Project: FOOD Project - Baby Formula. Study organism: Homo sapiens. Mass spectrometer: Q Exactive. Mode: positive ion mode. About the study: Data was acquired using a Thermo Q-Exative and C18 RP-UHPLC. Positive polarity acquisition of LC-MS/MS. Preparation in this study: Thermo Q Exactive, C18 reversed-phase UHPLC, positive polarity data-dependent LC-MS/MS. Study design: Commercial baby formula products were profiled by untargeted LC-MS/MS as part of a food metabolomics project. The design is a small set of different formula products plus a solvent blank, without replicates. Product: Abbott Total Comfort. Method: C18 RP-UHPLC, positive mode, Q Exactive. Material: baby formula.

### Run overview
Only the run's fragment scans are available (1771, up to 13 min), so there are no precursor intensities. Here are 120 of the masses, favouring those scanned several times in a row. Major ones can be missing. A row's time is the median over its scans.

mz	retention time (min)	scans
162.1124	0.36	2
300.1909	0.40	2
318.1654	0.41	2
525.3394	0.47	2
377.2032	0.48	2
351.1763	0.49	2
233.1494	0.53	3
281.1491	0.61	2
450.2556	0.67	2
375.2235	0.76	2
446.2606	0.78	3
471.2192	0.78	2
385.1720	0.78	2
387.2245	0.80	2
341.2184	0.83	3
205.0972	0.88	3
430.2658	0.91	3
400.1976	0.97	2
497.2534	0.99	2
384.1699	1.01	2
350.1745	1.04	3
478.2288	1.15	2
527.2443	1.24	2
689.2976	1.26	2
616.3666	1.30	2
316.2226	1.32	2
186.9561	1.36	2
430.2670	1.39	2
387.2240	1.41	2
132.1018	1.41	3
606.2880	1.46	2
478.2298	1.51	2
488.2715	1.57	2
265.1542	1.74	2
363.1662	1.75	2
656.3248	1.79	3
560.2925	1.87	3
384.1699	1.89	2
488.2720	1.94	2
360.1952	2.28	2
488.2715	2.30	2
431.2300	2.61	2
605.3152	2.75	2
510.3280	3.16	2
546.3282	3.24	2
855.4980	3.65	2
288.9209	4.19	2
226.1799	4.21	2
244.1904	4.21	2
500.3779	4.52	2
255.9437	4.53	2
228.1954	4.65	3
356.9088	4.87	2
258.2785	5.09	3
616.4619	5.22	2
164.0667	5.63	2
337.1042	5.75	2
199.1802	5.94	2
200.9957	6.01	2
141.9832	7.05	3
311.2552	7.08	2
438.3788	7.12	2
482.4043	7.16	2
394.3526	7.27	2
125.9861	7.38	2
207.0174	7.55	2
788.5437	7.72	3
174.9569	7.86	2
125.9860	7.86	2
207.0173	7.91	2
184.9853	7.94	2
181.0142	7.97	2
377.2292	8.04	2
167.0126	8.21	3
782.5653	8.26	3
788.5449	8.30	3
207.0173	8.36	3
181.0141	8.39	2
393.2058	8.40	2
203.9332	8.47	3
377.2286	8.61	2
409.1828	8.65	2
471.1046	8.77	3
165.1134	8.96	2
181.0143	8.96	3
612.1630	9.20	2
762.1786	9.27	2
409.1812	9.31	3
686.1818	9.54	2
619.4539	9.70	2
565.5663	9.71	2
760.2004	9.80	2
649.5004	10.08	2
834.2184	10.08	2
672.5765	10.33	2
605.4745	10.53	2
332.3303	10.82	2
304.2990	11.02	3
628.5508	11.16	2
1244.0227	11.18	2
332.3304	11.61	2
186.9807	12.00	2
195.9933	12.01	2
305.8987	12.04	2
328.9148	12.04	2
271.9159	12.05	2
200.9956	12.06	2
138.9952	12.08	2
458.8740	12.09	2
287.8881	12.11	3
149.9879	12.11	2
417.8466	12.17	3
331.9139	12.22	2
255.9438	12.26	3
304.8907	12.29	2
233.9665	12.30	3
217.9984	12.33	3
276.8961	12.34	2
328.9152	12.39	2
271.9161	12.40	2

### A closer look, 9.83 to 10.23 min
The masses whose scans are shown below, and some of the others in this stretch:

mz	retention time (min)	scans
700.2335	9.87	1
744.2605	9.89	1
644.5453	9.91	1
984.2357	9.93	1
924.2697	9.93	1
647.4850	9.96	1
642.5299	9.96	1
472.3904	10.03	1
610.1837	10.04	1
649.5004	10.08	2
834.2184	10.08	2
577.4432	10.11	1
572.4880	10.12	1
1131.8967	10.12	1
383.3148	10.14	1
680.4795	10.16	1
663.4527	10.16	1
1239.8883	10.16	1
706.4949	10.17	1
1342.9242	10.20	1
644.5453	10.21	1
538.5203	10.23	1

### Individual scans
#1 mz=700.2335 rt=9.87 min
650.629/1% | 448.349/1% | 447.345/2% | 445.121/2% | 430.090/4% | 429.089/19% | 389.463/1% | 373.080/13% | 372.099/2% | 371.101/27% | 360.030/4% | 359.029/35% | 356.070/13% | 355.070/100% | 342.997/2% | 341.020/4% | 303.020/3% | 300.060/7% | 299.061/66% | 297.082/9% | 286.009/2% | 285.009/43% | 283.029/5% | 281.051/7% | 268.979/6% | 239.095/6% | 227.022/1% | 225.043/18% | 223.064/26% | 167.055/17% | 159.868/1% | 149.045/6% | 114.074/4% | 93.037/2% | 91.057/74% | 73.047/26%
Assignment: Reads as siloxane background ion. Confidence 0.95.

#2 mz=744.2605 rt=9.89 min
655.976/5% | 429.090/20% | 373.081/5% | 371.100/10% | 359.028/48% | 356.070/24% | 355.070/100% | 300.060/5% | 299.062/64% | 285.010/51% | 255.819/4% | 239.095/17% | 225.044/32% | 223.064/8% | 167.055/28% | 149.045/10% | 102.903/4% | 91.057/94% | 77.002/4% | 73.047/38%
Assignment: Reads as siloxane background ion. Confidence 0.95.

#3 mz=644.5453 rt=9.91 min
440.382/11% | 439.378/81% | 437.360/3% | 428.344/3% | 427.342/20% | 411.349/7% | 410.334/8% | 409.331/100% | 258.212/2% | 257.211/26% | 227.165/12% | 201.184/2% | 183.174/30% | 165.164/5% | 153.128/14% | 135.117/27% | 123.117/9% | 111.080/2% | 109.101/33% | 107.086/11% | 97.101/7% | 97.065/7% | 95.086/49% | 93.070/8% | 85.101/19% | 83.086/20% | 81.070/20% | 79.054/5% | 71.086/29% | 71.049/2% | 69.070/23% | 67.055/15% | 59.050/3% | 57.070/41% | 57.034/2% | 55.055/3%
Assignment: Composition C37H74NO7+; not identified further. Confidence 0.95.
Annotated peaks:
- m/z 57.070 C4H9+
- m/z 67.055 C5H7+
- m/z 69.070 C5H9+
- m/z 71.086 C5H11+
- m/z 79.054 C6H7+
- m/z 81.070 C6H9+
- m/z 83.086 C6H11+
- m/z 85.101 C6H13+
- m/z 93.070 C7H9+
- m/z 95.086 C7H11+
- m/z 97.065 C6H9O+
- m/z 97.101 C7H13+
- m/z 107.086 C8H11+
- m/z 109.101 C8H13+
- m/z 123.117 C9H15+
- m/z 135.117 C10H15+
- m/z 153.128 C10H17O+
- m/z 165.164 C12H21+
- m/z 183.174 C12H23O+
- m/z 227.165 C13H23O3+
- m/z 257.211 C15H29O3+
- m/z 427.342 C25H47O5+
- m/z 439.378 C27H51O4+

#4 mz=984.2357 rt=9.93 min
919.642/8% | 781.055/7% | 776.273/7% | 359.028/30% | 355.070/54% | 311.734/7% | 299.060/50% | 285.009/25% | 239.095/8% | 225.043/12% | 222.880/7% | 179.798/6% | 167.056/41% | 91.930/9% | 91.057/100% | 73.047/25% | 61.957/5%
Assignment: Reads as siloxane background ion. Confidence 0.95.

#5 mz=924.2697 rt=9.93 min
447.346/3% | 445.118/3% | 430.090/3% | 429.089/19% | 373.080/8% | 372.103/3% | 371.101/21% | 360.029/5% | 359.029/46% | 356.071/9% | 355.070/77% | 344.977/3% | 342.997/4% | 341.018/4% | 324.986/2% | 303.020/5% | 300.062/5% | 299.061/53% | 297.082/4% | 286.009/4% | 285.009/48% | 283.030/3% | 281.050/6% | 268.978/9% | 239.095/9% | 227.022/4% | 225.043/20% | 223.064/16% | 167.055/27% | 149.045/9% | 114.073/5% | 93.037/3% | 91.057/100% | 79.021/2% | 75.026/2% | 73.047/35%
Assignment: Reads as siloxane background ion. Confidence 0.95.

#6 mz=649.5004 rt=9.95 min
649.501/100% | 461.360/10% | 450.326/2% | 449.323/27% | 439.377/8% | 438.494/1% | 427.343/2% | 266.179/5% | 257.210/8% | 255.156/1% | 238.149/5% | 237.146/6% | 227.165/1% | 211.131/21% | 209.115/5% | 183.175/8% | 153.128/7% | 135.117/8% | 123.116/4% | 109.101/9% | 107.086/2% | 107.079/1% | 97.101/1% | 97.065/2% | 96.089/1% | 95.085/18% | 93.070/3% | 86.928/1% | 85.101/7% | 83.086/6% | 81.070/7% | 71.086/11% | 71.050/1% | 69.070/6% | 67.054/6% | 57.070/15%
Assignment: Tentative composition C37H70NaO7+.
Annotated peaks:
- m/z 57.070 C4H9+
- m/z 67.054 C5H7+
- m/z 69.070 C5H9+
- m/z 71.086 C5H11+
- m/z 81.070 C6H9+
- m/z 83.086 C6H11+
- m/z 85.101 C6H13+
- m/z 93.070 C7H9+
- m/z 95.085 C7H11+
- m/z 97.065 C6H9O+
- m/z 97.101 C7H13+
- m/z 107.086 C8H11+
- m/z 109.101 C8H13+
- m/z 123.116 C9H15+
- m/z 135.117 C10H15+
- m/z 153.128 C10H17O+
- m/z 183.175 C12H23O+
- m/z 209.115 C10H18NaO3+
- m/z 211.131 C10H20NaO3+
- m/z 227.165 C13H23O3+
- m/z 237.146 C12H22NaO3+
- m/z 255.156 C12H24NaO4+
- m/z 257.210 C15H29O3+
- m/z 427.343 C25H47O5+
- m/z 449.323 C25H46NaO5+
- m/z 461.360 C27H50NaO4+
- m/z 649.501 C37H70NaO7+ (precursor)

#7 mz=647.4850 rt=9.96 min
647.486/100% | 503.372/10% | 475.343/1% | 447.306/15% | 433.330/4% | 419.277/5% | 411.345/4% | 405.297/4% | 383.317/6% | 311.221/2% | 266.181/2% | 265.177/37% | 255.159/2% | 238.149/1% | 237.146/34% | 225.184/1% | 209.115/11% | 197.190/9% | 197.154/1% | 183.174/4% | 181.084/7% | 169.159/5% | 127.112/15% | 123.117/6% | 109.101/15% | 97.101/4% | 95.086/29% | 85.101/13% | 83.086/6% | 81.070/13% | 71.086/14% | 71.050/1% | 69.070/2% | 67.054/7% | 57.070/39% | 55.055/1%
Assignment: Tentative composition C37H68NaO7+.
Annotated peaks:
- m/z 57.070 C4H9+
- m/z 67.054 C5H7+
- m/z 69.070 C5H9+
- m/z 71.086 C5H11+
- m/z 81.070 C6H9+
- m/z 83.086 C6H11+
- m/z 85.101 C6H13+
- m/z 95.086 C7H11+
- m/z 97.101 C7H13+
- m/z 109.101 C8H13+
- m/z 123.117 C9H15+
- m/z 127.112 C8H15O+
- m/z 169.159 C11H21O+
- m/z 181.084 C8H14NaO3+
- m/z 183.174 C12H23O+
- m/z 197.190 C13H25O+
- m/z 209.115 C10H18NaO3+
- m/z 237.146 C12H22NaO3+
- m/z 255.159 C14H23O4+
- m/z 265.177 C14H26NaO3+
- m/z 311.221 C18H31O4+
- m/z 383.317 C23H43O4+
- m/z 405.297 C23H42NaO4+
- m/z 411.345 C23H48NaO4+
- m/z 419.277 C23H40NaO5+
- m/z 447.306 C25H44NaO5+
- m/z 503.372 C29H52NaO5+
- m/z 647.486 C37H68NaO7+ (precursor)

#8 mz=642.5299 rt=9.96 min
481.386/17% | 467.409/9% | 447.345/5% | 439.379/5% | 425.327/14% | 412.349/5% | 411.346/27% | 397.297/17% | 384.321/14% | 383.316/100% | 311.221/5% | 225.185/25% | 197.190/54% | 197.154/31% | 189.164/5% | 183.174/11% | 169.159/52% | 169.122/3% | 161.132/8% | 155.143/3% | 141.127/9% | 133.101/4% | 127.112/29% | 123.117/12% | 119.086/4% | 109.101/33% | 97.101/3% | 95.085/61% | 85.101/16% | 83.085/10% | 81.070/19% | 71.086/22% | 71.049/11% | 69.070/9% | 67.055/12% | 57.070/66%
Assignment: Tentative composition C37H72NO7+. Confidence 0.69.
Annotated peaks:
- m/z 57.070 C4H9+
- m/z 67.055 C5H7+
- m/z 69.070 C5H9+
- m/z 71.049 C4H7O+
- m/z 71.086 C5H11+
- m/z 81.070 C6H9+
- m/z 83.085 C6H11+
- m/z 85.101 C6H13+
- m/z 95.085 C7H11+
- m/z 109.101 C8H13+
- m/z 123.117 C9H15+
- m/z 127.112 C8H15O+
- m/z 141.127 C9H17O+
- m/z 161.132 C12H17+
- m/z 169.159 C11H21O+
- m/z 183.174 C12H23O+
- m/z 189.164 C14H21+
- m/z 197.154 C12H21O2+
- m/z 197.190 C13H25O+
- m/z 225.185 C14H25O2+
- m/z 311.221 C18H31O4+
- m/z 383.316 C23H43O4+
- m/z 397.297 C23H41O5+
- m/z 411.346 C25H47O4+
- m/z 425.327 C25H45O5+
- m/z 439.379 C27H51O4+
- m/z 467.409 C29H55O4+

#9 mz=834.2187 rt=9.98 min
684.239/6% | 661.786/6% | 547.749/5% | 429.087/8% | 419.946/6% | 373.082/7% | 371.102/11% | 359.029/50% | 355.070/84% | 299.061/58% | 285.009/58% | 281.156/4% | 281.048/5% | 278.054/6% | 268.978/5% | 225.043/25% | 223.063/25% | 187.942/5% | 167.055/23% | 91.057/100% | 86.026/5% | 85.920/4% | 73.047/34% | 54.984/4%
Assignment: Reads as siloxane background ion. Confidence 0.95.

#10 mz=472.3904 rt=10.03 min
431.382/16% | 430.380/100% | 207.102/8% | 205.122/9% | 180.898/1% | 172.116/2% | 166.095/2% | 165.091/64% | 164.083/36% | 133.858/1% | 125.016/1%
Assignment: Tentative formulas, best first: C27H55NO3P+ 0.22; C29H50N3O2+ 0.11. Mass differences fit C2H2O to 430.380.

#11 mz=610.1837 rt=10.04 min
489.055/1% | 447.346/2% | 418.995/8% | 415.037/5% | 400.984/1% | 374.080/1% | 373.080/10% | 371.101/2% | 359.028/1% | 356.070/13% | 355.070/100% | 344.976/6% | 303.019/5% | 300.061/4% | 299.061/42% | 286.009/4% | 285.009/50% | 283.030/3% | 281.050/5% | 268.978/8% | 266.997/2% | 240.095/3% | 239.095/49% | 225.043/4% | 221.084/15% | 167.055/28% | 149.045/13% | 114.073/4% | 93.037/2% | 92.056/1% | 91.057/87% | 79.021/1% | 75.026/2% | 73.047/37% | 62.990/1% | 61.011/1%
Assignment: Reads as siloxane background ion. Confidence 0.95.

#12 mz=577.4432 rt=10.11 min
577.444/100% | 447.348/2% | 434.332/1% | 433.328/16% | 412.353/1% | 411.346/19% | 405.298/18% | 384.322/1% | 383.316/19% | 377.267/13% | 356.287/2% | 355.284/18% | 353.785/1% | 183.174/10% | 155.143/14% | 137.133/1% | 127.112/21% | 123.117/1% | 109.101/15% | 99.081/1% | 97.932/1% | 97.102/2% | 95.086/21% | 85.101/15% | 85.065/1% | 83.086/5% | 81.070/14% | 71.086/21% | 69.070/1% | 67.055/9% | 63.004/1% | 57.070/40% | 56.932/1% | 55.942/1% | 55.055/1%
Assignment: Tentative composition C33H62NaO6+.
Annotated peaks:
- m/z 57.070 C4H9+
- m/z 67.055 C5H7+
- m/z 71.086 C5H11+
- m/z 81.070 C6H9+
- m/z 83.086 C6H11+
- m/z 85.101 C6H13+
- m/z 95.086 C7H11+
- m/z 97.102 C7H13+
- m/z 109.101 C8H13+
- m/z 127.112 C8H15O+
- m/z 155.143 C10H19O+
- m/z 183.174 C12H23O+
- m/z 355.284 C21H39O4+
- m/z 377.267 C21H38NaO4+
- m/z 383.316 C23H43O4+
- m/z 405.298 C23H42NaO4+
- m/z 411.346 C25H47O4+
- m/z 433.328 C25H46NaO4+
- m/z 577.444 C33H62NaO6+ (precursor)

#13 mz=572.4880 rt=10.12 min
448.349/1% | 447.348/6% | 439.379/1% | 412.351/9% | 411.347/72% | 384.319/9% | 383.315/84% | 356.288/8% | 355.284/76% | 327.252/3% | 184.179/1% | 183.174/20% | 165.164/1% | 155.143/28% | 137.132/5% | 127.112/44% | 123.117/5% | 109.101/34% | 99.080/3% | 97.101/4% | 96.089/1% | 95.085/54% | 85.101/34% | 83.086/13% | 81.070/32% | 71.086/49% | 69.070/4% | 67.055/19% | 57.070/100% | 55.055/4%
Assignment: triacylglycerol; TG 30:0; C33H62O6; [M+NH4]+. Only the total of carbons and double bonds is known.
Annotated peaks:
- m/z 57.070 C4H9+
- m/z 67.055 C5H7+
- m/z 69.070 C5H9+
- m/z 71.086 C5H11+
- m/z 81.070 C6H9+
- m/z 83.086 C6H11+
- m/z 85.101 C6H13+
- m/z 95.085 C7H11+
- m/z 97.101 C7H13+
- m/z 109.101 C8H13+
- m/z 123.117 C9H15+
- m/z 127.112 C8H15O+
- m/z 137.132 C10H17+
- m/z 155.143 C10H19O+
- m/z 183.174 C12H23O+
- m/z 355.284 C21H39O4+
- m/z 383.315 C23H43O4+
- m/z 411.347 C25H47O4+

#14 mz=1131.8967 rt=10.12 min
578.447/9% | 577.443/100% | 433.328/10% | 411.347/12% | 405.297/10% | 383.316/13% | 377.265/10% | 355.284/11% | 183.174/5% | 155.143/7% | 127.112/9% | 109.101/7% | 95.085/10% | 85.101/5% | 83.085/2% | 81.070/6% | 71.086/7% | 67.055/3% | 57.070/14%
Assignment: Comes out with scan 13, and together they fit one molecule, C33H62O6, as [M+NH4]+ there and [2M+Na]+ here. So this ion is probably C66H124NaO12+.

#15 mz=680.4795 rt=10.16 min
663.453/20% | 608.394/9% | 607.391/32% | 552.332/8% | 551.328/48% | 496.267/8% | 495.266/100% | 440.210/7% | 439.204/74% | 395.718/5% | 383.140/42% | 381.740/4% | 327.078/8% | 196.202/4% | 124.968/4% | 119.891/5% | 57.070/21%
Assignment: [M+NH4]+ of C42H63O4P, probably Tris(2,4-di-tert-butylphenyl)phosphate, CC(C)(C)c1ccc(OP(=O)(Oc2ccc(C(C)(C)C)cc2C(C)(C)C)Oc2ccc(C(C)(C)C)cc2C(C)(C)C)c(C(C)(C)C)c1. Confidence 0.85.
Annotated peaks:
- m/z 57.070 C4H9+ from *C(C)(C)C
- m/z 327.078 C18H16O4P+
- m/z 383.140 C22H24O4P+
- m/z 439.204 C26H32O4P+
- m/z 495.266 C30H40O4P+
- m/z 551.328 C34H48O4P+
- m/z 607.391 C38H56O4P+
- m/z 663.453 C42H64O4P+
Possible structures for C42H63O4P [M+NH4]+ (probability):
- 85% Tris(2,4-di-tert-butylphenyl)phosphate, CC(C)(C)c1ccc(OP(=O)(Oc2ccc(C(C)(C)C)cc2C(C)(C)C)Oc2ccc(C(C)(C)C)cc2C(C)(C)C)c(C(C)(C)C)c1
- 15% something else

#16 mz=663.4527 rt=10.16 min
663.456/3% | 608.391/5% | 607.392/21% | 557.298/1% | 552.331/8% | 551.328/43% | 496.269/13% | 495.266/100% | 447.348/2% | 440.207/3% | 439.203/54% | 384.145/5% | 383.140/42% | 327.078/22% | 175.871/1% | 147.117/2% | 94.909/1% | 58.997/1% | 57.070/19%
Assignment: Elutes with scan 15, and together they fit one molecule, C42H63O4P, as [M+NH4]+ there and [M+H]+ here. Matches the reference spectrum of Tris(2,4-di-tert-butylphenyl)phosphate. Formula C42H63O4P, ion [M+H]+, structure CC(C)(C)c1ccc(OP(=O)(Oc2ccc(C(C)(C)C)cc2C(C)(C)C)Oc2ccc(C(C)(C)C)cc2C(C)(C)C)c(C(C)(C)C)c1.
Annotated peaks:
- m/z 327.078 C18H16O4P+
- m/z 383.140 C22H24O4P+
- m/z 439.203 C26H32O4P+
- m/z 495.266 C30H40O4P+
- m/z 551.328 C34H48O4P+
- m/z 607.392 C38H56O4P+
- m/z 663.456 C42H64O4P+ (precursor)

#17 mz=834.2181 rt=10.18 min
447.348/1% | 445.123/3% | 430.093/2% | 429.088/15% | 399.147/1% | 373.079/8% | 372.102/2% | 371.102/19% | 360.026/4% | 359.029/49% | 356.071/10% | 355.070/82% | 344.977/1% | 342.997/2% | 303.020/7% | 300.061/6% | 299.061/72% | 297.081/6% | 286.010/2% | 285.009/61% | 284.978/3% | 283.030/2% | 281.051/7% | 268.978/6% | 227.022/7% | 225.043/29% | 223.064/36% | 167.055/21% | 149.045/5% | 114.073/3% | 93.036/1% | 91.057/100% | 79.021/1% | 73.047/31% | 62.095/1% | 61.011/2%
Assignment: Reads as siloxane background ion. Confidence 0.95.

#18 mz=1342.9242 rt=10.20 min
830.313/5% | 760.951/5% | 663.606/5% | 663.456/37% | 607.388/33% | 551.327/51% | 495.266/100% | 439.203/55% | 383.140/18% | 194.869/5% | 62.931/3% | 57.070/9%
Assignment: Appears at about the same time as scan 15, and the two masses fit one molecule, C42H63O4P, as [M+NH4]+ there and [2M+NH4]+ here. [2M+NH4]+ of C42H63O4P, probably Tris(2,4-di-tert-butylphenyl)phosphate, CC(C)(C)c1ccc(OP(=O)(Oc2ccc(C(C)(C)C)cc2C(C)(C)C)Oc2ccc(C(C)(C)C)cc2C(C)(C)C)c(C(C)(C)C)c1. Confidence 0.80. Class: Organic phosphoric acids and derivatives. This ion alone may not settle the call.
Annotated peaks:
- m/z 57.070 C4H9+ from *C(C)(C)C
- m/z 383.140 C22H24O4P+
- m/z 439.203 C26H32O4P+

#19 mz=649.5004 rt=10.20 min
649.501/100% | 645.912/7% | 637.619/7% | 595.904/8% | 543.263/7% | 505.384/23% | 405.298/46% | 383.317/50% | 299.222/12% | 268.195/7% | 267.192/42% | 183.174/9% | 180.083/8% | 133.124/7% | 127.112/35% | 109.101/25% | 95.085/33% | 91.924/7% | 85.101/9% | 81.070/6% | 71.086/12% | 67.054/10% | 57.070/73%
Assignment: Tentative composition C37H70NaO7+. This ion alone may not settle the call. Confidence 0.84.
Annotated peaks:
- m/z 57.070 C4H9+
- m/z 67.054 C5H7+
- m/z 71.086 C5H11+
- m/z 81.070 C6H9+
- m/z 85.101 C6H13+
- m/z 95.085 C7H11+
- m/z 109.101 C8H13+
- m/z 127.112 C8H15O+
- m/z 183.174 C12H23O+
- m/z 267.192 C14H28NaO3+
- m/z 299.222 C17H31O4+
- m/z 383.317 C23H43O4+
- m/z 405.298 C23H42NaO4+
- m/z 505.384 C29H54NaO5+
- m/z 649.501 C37H70NaO7+ (precursor)

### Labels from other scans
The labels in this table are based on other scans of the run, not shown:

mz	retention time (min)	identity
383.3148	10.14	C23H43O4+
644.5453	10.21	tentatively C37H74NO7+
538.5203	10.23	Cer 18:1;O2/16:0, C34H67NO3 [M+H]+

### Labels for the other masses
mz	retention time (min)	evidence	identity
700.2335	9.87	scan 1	probably a siloxane background ion
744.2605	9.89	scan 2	probably a siloxane background ion
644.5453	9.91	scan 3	C37H74NO7+
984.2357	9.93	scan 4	probably a siloxane background ion
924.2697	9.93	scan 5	probably a siloxane background ion
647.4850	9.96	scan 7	tentatively C37H68NaO7+
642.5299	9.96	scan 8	tentatively C37H72NO7+
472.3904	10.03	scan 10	not assigned
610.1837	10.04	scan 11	probably a siloxane background ion
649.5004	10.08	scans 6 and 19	tentatively C37H70NaO7+
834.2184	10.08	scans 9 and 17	probably a siloxane background ion
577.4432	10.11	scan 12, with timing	probably [M+Na]+ of the molecule that gives 572.4880 (TG 30:0)
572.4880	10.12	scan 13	TG 30:0, C33H62O6 [M+NH4]+
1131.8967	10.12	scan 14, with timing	probably [2M+Na]+ of the molecule that gives 572.4880 (TG 30:0)
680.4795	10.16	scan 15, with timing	probably [M+NH4]+ of the molecule that gives 663.4527 (putatively Tris(2,4-di-tert-butylphenyl)phosphate), usually a lab contaminant
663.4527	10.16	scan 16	putatively Tris(2,4-di-tert-butylphenyl)phosphate, C42H63O4P [M+H]+, usually a lab contaminant
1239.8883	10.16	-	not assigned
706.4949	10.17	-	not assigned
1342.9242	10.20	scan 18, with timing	probably [2M+NH4]+ of the molecule that gives 663.4527 (putatively Tris(2,4-di-tert-butylphenyl)phosphate), usually a lab contaminant

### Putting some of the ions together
- At 10.12 min, 3 masses probably come from one molecule, TG 30:0 (C33H62O6): 572.4880 [M+NH4]+, 577.4432 [M+Na]+ and 1131.8967 [2M+Na]+.
- At 10.16 min, 3 masses probably come from one molecule, putatively Tris(2,4-di-tert-butylphenyl)phosphate (C42H63O4P), usually a lab contaminant: 663.4527 [M+H]+, 680.4795 [M+NH4]+ and 1342.9242 [2M+NH4]+.